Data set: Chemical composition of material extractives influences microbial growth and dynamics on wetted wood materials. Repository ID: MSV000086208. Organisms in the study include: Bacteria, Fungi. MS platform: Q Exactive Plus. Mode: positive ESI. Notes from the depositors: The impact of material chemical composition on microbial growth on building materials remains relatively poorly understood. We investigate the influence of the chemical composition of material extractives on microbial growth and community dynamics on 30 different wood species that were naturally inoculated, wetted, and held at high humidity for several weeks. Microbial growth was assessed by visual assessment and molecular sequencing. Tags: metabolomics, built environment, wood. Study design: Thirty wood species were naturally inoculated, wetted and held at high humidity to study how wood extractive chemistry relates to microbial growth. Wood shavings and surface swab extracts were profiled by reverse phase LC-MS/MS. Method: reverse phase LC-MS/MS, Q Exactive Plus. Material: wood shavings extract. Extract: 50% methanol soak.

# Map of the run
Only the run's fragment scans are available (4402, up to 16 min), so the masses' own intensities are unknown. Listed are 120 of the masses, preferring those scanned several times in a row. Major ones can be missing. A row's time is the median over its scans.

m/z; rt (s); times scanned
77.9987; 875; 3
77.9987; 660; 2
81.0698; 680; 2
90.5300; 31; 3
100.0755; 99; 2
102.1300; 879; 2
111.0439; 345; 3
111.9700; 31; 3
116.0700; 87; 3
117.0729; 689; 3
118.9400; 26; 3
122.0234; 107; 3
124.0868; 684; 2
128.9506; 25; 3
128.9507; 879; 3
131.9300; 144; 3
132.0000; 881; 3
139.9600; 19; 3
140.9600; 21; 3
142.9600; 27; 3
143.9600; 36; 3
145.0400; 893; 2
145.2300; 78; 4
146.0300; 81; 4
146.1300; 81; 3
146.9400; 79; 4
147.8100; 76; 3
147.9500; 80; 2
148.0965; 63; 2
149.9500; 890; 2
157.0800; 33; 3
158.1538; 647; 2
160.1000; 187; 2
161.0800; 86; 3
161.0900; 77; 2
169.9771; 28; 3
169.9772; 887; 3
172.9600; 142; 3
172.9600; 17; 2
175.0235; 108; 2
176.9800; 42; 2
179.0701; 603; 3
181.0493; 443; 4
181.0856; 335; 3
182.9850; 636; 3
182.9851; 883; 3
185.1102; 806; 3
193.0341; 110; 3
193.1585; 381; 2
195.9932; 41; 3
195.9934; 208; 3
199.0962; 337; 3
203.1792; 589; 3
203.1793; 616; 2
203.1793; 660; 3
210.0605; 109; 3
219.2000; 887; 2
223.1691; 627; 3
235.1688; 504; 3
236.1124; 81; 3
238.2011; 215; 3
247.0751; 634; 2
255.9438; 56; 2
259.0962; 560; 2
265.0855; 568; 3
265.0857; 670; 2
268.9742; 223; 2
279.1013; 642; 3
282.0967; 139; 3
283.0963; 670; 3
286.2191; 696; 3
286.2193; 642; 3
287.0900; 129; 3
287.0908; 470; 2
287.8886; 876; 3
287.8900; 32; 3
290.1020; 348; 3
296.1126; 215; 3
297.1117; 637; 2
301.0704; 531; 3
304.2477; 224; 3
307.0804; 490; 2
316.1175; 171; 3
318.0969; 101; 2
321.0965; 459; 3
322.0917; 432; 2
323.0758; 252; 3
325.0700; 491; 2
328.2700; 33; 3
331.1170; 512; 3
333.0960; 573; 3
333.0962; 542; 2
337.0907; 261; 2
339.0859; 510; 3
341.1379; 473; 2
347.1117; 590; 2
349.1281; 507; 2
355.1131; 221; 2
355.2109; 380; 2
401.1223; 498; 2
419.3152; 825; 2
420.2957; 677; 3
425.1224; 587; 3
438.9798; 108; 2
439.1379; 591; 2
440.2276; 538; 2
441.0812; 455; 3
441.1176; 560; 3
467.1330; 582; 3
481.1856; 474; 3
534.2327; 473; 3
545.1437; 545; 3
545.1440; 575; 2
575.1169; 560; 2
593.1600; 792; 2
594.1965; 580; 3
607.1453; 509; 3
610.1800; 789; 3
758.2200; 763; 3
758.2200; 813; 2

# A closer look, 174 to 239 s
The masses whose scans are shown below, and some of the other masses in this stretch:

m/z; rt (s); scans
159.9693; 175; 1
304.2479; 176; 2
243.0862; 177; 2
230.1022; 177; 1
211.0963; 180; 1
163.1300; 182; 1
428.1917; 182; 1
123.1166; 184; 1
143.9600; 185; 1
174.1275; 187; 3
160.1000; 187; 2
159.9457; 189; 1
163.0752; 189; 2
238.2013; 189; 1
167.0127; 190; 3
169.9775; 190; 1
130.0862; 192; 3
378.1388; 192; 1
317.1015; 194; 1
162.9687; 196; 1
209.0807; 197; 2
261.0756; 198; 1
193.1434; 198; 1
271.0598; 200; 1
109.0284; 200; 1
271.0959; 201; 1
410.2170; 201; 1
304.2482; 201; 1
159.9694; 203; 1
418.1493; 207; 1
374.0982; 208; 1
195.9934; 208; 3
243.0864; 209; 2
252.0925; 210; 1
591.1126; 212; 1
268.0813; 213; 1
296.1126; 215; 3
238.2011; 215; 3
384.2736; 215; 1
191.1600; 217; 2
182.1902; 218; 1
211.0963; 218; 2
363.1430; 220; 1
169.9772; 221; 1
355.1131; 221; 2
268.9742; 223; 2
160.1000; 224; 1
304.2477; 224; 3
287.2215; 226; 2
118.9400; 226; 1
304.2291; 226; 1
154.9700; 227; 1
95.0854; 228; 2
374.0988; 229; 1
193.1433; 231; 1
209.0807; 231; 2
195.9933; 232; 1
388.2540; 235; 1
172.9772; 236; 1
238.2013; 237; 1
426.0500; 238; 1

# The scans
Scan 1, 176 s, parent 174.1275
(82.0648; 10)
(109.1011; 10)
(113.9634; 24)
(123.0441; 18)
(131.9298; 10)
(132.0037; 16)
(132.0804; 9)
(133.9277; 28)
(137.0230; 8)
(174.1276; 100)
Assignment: Ion formula probably C12H16N+. This spectrum alone may not be enough to confirm it.

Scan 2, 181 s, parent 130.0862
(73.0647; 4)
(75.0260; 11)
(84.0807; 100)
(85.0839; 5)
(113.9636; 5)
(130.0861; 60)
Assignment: C6H12NO2+; most likely C6H11NO2 as [M+H]+. No structure assigned.
Peaks: 73.0647 C4H9O+ | 84.0807 C5H10N+ | 130.0861 C6H12NO2+ (precursor)

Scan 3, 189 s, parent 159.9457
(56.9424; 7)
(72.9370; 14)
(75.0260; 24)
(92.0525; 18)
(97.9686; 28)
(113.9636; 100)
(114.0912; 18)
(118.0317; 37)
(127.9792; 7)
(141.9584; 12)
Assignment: Reads as inorganic or metal-containing ion.

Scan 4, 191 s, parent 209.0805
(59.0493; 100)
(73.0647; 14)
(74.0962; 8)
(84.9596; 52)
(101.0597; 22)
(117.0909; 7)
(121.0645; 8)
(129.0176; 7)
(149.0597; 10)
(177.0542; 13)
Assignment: The ion is C11H13O4+.
Peaks: 59.0493 C3H7O+ | 73.0647 C4H9O+ | 101.0597 C5H9O2+ | 121.0645 C8H9O+ | 129.0176 C5H5O4+ | 149.0597 C9H9O2+ | 177.0542 C10H9O3+

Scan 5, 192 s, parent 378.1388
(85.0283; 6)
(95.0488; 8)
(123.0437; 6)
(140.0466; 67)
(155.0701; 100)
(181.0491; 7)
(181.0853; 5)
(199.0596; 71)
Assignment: [M+NH4]+ of C15H20O10: Glucosyringic acid, COc1cc(C(=O)O)cc(OC)c1OC1OC(CO)C(O)C(O)C1O, or an isomer much like it.
Chance of each structure for C15H20O10 [M+NH4]+: Glucosyringic acid, COc1cc(C(=O)O)cc(OC)c1OC1OC(CO)C(O)C(O)C1O (0.40) | Benzoic acid + 1O, 2MeO, O-Hex, COc1cc(C(=O)OC2OC(CO)C(O)C(O)C2O)cc(OC)c1O (0.12) | none of these (0.48)
Peaks: 85.0283 C4H5O2+ | 95.0488 C6H7O+ | 123.0437 C7H7O2+ | 140.0466 C7H8O3+• | 155.0701 C8H11O3+ | 181.0491 C9H9O4+ | 181.0853 C10H13O3+ | 199.0596 C9H11O5+

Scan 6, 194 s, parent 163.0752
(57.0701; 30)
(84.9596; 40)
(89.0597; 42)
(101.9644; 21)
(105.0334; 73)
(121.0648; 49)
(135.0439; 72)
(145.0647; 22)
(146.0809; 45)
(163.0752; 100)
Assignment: The ion is C10H11O2+. May be an in-source fragment.
Peaks: 105.0334 C7H5O+ | 121.0648 C8H9O+ | 135.0439 C8H7O2+ | 145.0647 C10H9O+ | 163.0752 C10H11O2+ (precursor)

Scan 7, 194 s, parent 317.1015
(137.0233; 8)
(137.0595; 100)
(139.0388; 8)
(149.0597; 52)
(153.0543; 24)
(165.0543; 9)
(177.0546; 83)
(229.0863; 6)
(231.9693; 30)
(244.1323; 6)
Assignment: C17H17O6+; most likely C17H16O6 as [M+H]+. No structure assigned.
Peaks: 137.0233 C7H5O3+ | 137.0595 C8H9O2+ | 139.0388 C7H7O3+ | 149.0597 C9H9O2+ | 153.0543 C8H9O3+ | 165.0543 C9H9O3+ | 177.0546 C10H9O3+ | 229.0863 C14H13O3+

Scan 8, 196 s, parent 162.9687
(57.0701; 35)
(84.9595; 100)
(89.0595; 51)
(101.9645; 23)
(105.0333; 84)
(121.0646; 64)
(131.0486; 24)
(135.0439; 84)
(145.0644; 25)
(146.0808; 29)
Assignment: Unknown.

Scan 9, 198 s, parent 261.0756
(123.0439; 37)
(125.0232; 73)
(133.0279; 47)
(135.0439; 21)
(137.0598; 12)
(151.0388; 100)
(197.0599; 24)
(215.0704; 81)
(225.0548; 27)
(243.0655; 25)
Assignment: C14H13O5+; most likely C14H12O5 as [M+H]+. No structure assigned.
Chance of each structure for C14H12O5 [M+H]+: 5-[2-(3,4-dihydroxyphenyl)ethenyl]benzene-1,2,3-triol, Oc1ccc(C=Cc2cc(O)c(O)c(O)c2)cc1O (0.24) | 2-[(E)-2-(3,4-dihydroxyphenyl)ethenyl]benzene-1,3,5-triol, Oc1cc(O)c(C=Cc2ccc(O)c(O)c2)c(O)c1 (0.03) | none of these (0.73)
Peaks: 123.0439 C7H7O2+ | 125.0232 C6H5O3+ | 133.0279 C8H5O2+ | 135.0439 C8H7O2+ | 137.0598 C8H9O2+ | 151.0388 C8H7O3+ | 197.0599 C13H9O2+ | 215.0704 C13H11O3+ | 225.0548 C14H9O3+ | 243.0655 C14H11O4+

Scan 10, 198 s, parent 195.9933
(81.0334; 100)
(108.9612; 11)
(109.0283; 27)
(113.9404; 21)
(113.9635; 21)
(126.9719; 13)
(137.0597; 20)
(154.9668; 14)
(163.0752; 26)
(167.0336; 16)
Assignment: No confident match or formula.

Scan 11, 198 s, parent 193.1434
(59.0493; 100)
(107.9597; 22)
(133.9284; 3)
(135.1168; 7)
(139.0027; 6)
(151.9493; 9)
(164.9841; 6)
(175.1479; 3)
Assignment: C9H21O4+; most likely C9H20O4 as [M+H]+. No structure assigned. Class: Organooxygen compounds.
Chance of each structure for C9H20O4 [M+H]+: 2-[2-(2-hydroxypropoxy)propoxy]propan-1-ol, CC(O)COC(C)COC(C)CO (0.26) | 3-[3-(3-hydroxypropoxy)propoxy]propan-1-ol, OCCCOCCCOCCCO (0.03) | none of these (0.71)
Peaks: 59.0493 C3H7O+

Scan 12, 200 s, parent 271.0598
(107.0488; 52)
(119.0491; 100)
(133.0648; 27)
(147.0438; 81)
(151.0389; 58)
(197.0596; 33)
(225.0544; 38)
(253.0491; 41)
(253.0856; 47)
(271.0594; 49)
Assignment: The ion is C15H11O5+.
Peaks: 107.0488 C7H7O+ | 119.0491 C8H7O+ | 147.0438 C9H7O2+ | 151.0389 C8H7O3+ | 197.0596 C13H9O2+ | 225.0544 C14H9O3+ | 253.0491 C15H9O4+ | 271.0594 C15H11O5+ (precursor)

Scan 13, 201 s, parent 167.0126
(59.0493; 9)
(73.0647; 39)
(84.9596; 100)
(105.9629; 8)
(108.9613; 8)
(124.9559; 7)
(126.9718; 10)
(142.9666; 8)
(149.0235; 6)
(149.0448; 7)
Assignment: Low-mass fragments fit 59.0493 C3H7O+.

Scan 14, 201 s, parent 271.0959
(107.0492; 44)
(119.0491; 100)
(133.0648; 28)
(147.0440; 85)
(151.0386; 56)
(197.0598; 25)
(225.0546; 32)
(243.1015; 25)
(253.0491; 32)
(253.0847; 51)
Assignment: The ion is C16H15O4+.
Peaks: 107.0492 C7H7O+ | 119.0491 C8H7O+ | 133.0648 C9H9O+ | 147.0440 C9H7O2+ | 151.0386 C8H7O3+ | 197.0598 C13H9O2+ | 225.0546 C14H9O3+ | 243.1015 C15H15O3+ | 253.0847 C16H13O3+

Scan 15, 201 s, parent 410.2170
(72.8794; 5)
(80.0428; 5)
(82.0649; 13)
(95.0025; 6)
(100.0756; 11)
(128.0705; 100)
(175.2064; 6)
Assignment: Tentative formulas, best first: C21H32NO7+ 0.53. Low-mass fragments fit 128.0705 C6H10NO2+, 100.0756 C5H10NO+, 82.0649 C5H8N+.

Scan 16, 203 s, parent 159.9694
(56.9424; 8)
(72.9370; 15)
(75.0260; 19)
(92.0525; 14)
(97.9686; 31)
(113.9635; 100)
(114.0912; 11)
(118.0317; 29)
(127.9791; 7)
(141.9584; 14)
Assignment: Reads as inorganic or metal-containing ion.

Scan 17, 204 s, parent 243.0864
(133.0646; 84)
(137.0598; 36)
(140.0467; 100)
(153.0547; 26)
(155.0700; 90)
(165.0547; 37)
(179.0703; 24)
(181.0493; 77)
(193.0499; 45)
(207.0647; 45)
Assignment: C11H15O6+; most likely C11H14O6 as [M+H]+. No structure assigned.
Chance of each structure for C11H14O6 [M+H]+: 2,3-dihydroxy-1-(4-hydroxy-3,5-dimethoxyphenyl)propan-1-one, COc1cc(C(=O)C(O)CO)cc(OC)c1O (0.48) | methyl 2-hydroxy-2-(4-hydroxy-3,5-dimethoxyphenyl)acetate, COC(=O)C(O)c1cc(OC)c(O)c(OC)c1 (0.04) | none of these (0.48)
Peaks: 133.0646 C9H9O+ | 137.0598 C8H9O2+ | 140.0467 C7H8O3+• | 153.0547 C8H9O3+ | 155.0700 C8H11O3+ | 165.0547 C9H9O3+ | 179.0703 C10H11O3+ | 181.0493 C9H9O4+ | 193.0499 C10H9O4+ | 207.0647 C11H11O4+

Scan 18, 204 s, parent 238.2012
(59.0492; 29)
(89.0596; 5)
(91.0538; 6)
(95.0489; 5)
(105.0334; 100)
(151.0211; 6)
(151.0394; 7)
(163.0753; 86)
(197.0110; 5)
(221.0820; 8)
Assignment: No confident match or formula.

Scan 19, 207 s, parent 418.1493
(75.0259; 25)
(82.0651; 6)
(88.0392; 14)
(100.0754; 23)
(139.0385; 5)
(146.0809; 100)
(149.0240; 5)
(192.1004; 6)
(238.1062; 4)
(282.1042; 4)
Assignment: Low-mass fragments fit 146.0809 C6H12NO3+, 100.0754 C5H10NO+, 88.0392 C3H6NO2+, 82.0651 C5H8N+.

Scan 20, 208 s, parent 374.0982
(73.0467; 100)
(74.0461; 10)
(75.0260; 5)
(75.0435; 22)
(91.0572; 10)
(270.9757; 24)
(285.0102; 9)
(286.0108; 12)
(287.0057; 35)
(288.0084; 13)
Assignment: Reads as metal adduct ion.

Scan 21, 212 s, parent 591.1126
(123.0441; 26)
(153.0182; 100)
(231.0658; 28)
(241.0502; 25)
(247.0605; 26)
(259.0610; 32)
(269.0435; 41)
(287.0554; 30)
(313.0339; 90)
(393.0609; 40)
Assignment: [M+H]+ of C30H22O13; a weak lead is manniflavanone, O=C1c2c(O)cc(O)c(C3C(=O)c4c(O)cc(O)cc4OC3c3ccc(O)c(O)c3)c2OC(c2ccc(O)c(O)c2)C1O or something close to it.
Chance of each structure for C30H22O13 [M+H]+: manniflavanone, O=C1c2c(O)cc(O)c(C3C(=O)c4c(O)cc(O)cc4OC3c3ccc(O)c(O)c3)c2OC(c2ccc(O)c(O)c2)C1O (0.19) | O=C1c2c(cc(O)c(C3C(=O)c4c(O)cc(O)cc4OC3c3ccc(O)c(O)c3)c2O)OC(c2ccc(O)c(O)c2)C1O (0.08) | none of these (0.73)
Peaks: 123.0441 C7H7O2+ | 153.0182 C7H5O4+ | 231.0658 C13H11O4+ | 241.0502 C14H9O4+ | 247.0605 C13H11O5+ | 269.0435 C15H9O5+ | 287.0554 C15H11O6+ | 313.0339 C16H9O7+ | 393.0609 C21H13O8+

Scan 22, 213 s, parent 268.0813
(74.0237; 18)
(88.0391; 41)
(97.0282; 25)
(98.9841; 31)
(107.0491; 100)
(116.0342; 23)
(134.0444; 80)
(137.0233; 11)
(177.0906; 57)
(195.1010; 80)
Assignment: C12H14NO6+; most likely C12H13NO6 as [M+H]+. No structure assigned.
Chance of each structure for C12H13NO6 [M+H]+: 2-[[2-(4-hydroxyphenyl)acetyl]amino]butanedioic acid, O=C(O)CC(NC(=O)Cc1ccc(O)cc1)C(=O)O (in silico) (0.16) | none of these (0.84)
Peaks: 74.0237 C2H4NO2+ | 88.0391 C3H6NO2+ | 97.0282 C5H5O2+ | 107.0491 C7H7O+ | 116.0342 C4H6NO3+ | 134.0444 C4H8NO4+ | 137.0233 C7H5O3+ | 177.0906 C11H13O2+

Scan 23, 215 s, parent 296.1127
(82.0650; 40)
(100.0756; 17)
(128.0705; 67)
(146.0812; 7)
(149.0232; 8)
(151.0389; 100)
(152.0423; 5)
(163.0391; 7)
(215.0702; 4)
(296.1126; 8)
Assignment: The ion is C14H18NO6+.
Peaks: 82.0650 C5H8N+ | 100.0756 C5H10NO+ | 128.0705 C6H10NO2+ | 146.0812 C6H12NO3+ | 149.0232 C8H5O3+ | 151.0389 C8H7O3+ | 163.0391 C9H7O3+ | 215.0702 C13H11O3+ | 296.1126 C14H18NO6+ (precursor)

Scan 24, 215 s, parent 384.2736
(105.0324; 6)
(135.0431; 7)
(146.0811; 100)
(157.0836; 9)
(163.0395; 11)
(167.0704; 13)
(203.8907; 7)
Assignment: Ion formula probably C21H38NO5+.
Peaks: 135.0431 C8H7O2+ | 146.0811 C6H12NO3+ | 163.0395 C9H7O3+ | 167.0704 C9H11O3+

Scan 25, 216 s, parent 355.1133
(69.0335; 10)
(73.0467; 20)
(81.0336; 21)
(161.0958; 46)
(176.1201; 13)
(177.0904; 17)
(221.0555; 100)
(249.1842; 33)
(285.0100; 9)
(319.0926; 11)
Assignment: Precursor loses 2 H2O to 319.0926. Low-mass fragments fit 81.0336 C5H5O+, 69.0335 C4H5O+.

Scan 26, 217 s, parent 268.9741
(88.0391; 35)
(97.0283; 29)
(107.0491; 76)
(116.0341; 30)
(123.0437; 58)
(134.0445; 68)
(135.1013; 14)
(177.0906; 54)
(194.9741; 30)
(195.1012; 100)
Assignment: Precursor loses C2H2O3 to 194.9741.

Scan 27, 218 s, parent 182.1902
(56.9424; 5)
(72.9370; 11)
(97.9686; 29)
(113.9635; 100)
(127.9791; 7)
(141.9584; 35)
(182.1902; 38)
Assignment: Ion formula probably C12H24N+. This ion alone may not settle the call. Some main peaks are unassigned, so the spectrum may be mixed.

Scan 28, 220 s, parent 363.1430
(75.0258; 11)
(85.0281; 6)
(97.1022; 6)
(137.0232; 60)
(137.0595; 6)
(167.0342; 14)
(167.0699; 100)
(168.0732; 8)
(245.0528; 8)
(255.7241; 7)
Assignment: The ion is C19H23O7+.
Peaks: 85.0281 C4H5O2+ | 137.0232 C7H5O3+ | 137.0595 C8H9O2+ | 167.0342 C8H7O4+ | 167.0699 C9H11O3+

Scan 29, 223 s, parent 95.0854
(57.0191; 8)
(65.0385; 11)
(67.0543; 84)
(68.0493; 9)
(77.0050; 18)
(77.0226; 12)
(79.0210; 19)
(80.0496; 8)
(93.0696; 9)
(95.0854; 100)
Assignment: The ion is C7H11+.
Peaks: 65.0385 C5H5+ | 67.0543 C5H7+ | 95.0854 C7H11+ (precursor)

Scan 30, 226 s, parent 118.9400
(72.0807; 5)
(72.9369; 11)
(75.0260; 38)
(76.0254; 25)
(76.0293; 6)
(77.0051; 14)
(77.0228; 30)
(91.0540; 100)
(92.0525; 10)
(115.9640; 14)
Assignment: No annotation.

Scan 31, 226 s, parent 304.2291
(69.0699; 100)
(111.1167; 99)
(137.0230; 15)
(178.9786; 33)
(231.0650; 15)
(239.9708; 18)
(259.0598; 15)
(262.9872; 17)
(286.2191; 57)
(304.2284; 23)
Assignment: Tentative formulas, best first: C16H34NO2S+ 0.11. Precursor loses H2O to 286.2191. Low-mass fragments fit 111.1167 C8H15+, 69.0699 C5H9+.

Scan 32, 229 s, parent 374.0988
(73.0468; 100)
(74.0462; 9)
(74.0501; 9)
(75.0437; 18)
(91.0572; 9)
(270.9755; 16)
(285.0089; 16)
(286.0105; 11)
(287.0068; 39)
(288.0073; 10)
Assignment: Reads as metal adduct ion.

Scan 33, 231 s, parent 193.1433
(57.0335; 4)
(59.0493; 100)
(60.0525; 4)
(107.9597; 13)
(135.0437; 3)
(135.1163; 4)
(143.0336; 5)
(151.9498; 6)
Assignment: C9H21O4+; most likely C9H20O4 as [M+H]+. No structure assigned.
Chance of each structure for C9H20O4 [M+H]+: 2-[2-(2-hydroxypropoxy)propoxy]propan-1-ol, CC(O)COC(C)COC(C)CO (0.26) | 3-[3-(3-hydroxypropoxy)propoxy]propan-1-ol, OCCCOCCCOCCCO (0.03) | none of these (0.71)
Peaks: 59.0493 C3H7O+

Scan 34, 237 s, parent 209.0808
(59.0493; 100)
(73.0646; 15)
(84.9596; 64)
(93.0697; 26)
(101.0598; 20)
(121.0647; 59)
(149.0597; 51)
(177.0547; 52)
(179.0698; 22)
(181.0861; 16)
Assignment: The ion is C11H13O4+.
Chance of each structure for C11H12O4 [M+H]+: Sinapaldehyde, COc1cc(C=CC=O)cc(OC)c1O (0.19) | Methyl ferulate, COC(=O)C=Cc1ccc(O)c(OC)c1 (0.06) | none of these (0.75)
Peaks: 59.0493 C3H7O+ | 73.0646 C4H9O+ | 93.0697 C7H9+ | 101.0598 C5H9O2+ | 121.0647 C8H9O+ | 149.0597 C9H9O2+ | 177.0547 C10H9O3+ | 179.0698 C10H11O3+ | 181.0861 C10H13O3+

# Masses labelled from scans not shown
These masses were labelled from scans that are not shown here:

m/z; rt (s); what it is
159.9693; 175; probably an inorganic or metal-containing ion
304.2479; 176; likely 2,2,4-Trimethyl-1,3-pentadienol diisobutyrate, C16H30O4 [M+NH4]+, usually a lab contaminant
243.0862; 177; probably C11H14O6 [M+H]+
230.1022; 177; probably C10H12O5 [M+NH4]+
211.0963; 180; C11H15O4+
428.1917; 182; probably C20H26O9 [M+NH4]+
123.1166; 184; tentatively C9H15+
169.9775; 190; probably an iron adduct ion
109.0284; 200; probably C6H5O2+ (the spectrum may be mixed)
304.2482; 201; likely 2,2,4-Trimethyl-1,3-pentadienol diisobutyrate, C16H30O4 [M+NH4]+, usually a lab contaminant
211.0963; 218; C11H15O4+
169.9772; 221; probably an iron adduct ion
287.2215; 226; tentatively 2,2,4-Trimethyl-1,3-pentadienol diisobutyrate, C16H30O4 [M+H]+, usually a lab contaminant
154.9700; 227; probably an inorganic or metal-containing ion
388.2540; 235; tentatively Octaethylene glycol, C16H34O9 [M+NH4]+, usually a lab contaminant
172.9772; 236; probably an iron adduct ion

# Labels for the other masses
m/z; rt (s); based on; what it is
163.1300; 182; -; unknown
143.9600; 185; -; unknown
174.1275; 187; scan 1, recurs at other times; tentatively C12H16N+ (perhaps background, or a peak's tail)
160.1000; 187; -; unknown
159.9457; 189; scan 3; probably an inorganic or metal-containing ion
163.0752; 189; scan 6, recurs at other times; C10H11O2+ (perhaps background, or a peak's tail)
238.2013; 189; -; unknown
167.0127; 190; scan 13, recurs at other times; unknown (perhaps background, or a peak's tail)
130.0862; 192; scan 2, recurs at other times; probably C6H11NO2 [M+H]+ (perhaps background, or a peak's tail)
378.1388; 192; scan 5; Glucosyringic acid or an isomer, C15H20O10 [M+NH4]+
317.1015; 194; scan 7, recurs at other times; probably C17H16O6 [M+H]+ (perhaps background, or a peak's tail)
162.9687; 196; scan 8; unknown
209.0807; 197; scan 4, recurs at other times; C11H13O4+ (perhaps background, or a peak's tail)
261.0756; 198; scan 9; probably C14H12O5 [M+H]+
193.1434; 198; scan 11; probably C9H20O4 [M+H]+
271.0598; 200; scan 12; C15H11O5+
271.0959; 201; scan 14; C16H15O4+
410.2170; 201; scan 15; unknown
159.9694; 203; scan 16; probably an inorganic or metal-containing ion
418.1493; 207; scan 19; unknown
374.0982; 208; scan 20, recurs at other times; probably a metal adduct ion (perhaps background, or a peak's tail)
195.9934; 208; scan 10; unknown
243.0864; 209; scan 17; probably C11H14O6 [M+H]+
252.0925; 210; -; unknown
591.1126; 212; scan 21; tentatively manniflavanone or an isomer, C30H22O13 [M+H]+
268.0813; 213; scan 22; probably C12H13NO6 [M+H]+
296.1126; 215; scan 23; C14H18NO6+
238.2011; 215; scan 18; unknown
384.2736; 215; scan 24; tentatively C21H38NO5+
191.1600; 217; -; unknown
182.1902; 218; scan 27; tentatively C12H24N+ (the spectrum may be mixed)
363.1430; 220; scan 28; C19H23O7+
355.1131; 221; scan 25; unknown
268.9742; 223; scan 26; unknown
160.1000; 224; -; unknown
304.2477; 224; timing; probably [M+NH4]+ of the molecule that gives 287.2215 (C16H30O4), usually a lab contaminant
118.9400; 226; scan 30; unknown
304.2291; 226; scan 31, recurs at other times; unknown (perhaps background, or a peak's tail)
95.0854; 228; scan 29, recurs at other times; C7H11+ (perhaps background, or a peak's tail)
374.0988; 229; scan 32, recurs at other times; probably a metal adduct ion (perhaps background, or a peak's tail)
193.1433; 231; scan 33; probably C9H20O4 [M+H]+
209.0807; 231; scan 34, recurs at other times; C11H13O4+ (perhaps background, or a peak's tail)
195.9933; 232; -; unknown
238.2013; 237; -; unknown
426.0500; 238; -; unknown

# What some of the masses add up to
- At 226 s, 2 masses probably come from one molecule, tentatively 2,2,4-Trimethyl-1,3-pentadienol diisobutyrate (C16H30O4), usually a lab contaminant: 287.2215 [M+H]+ and 304.2477 [M+NH4]+.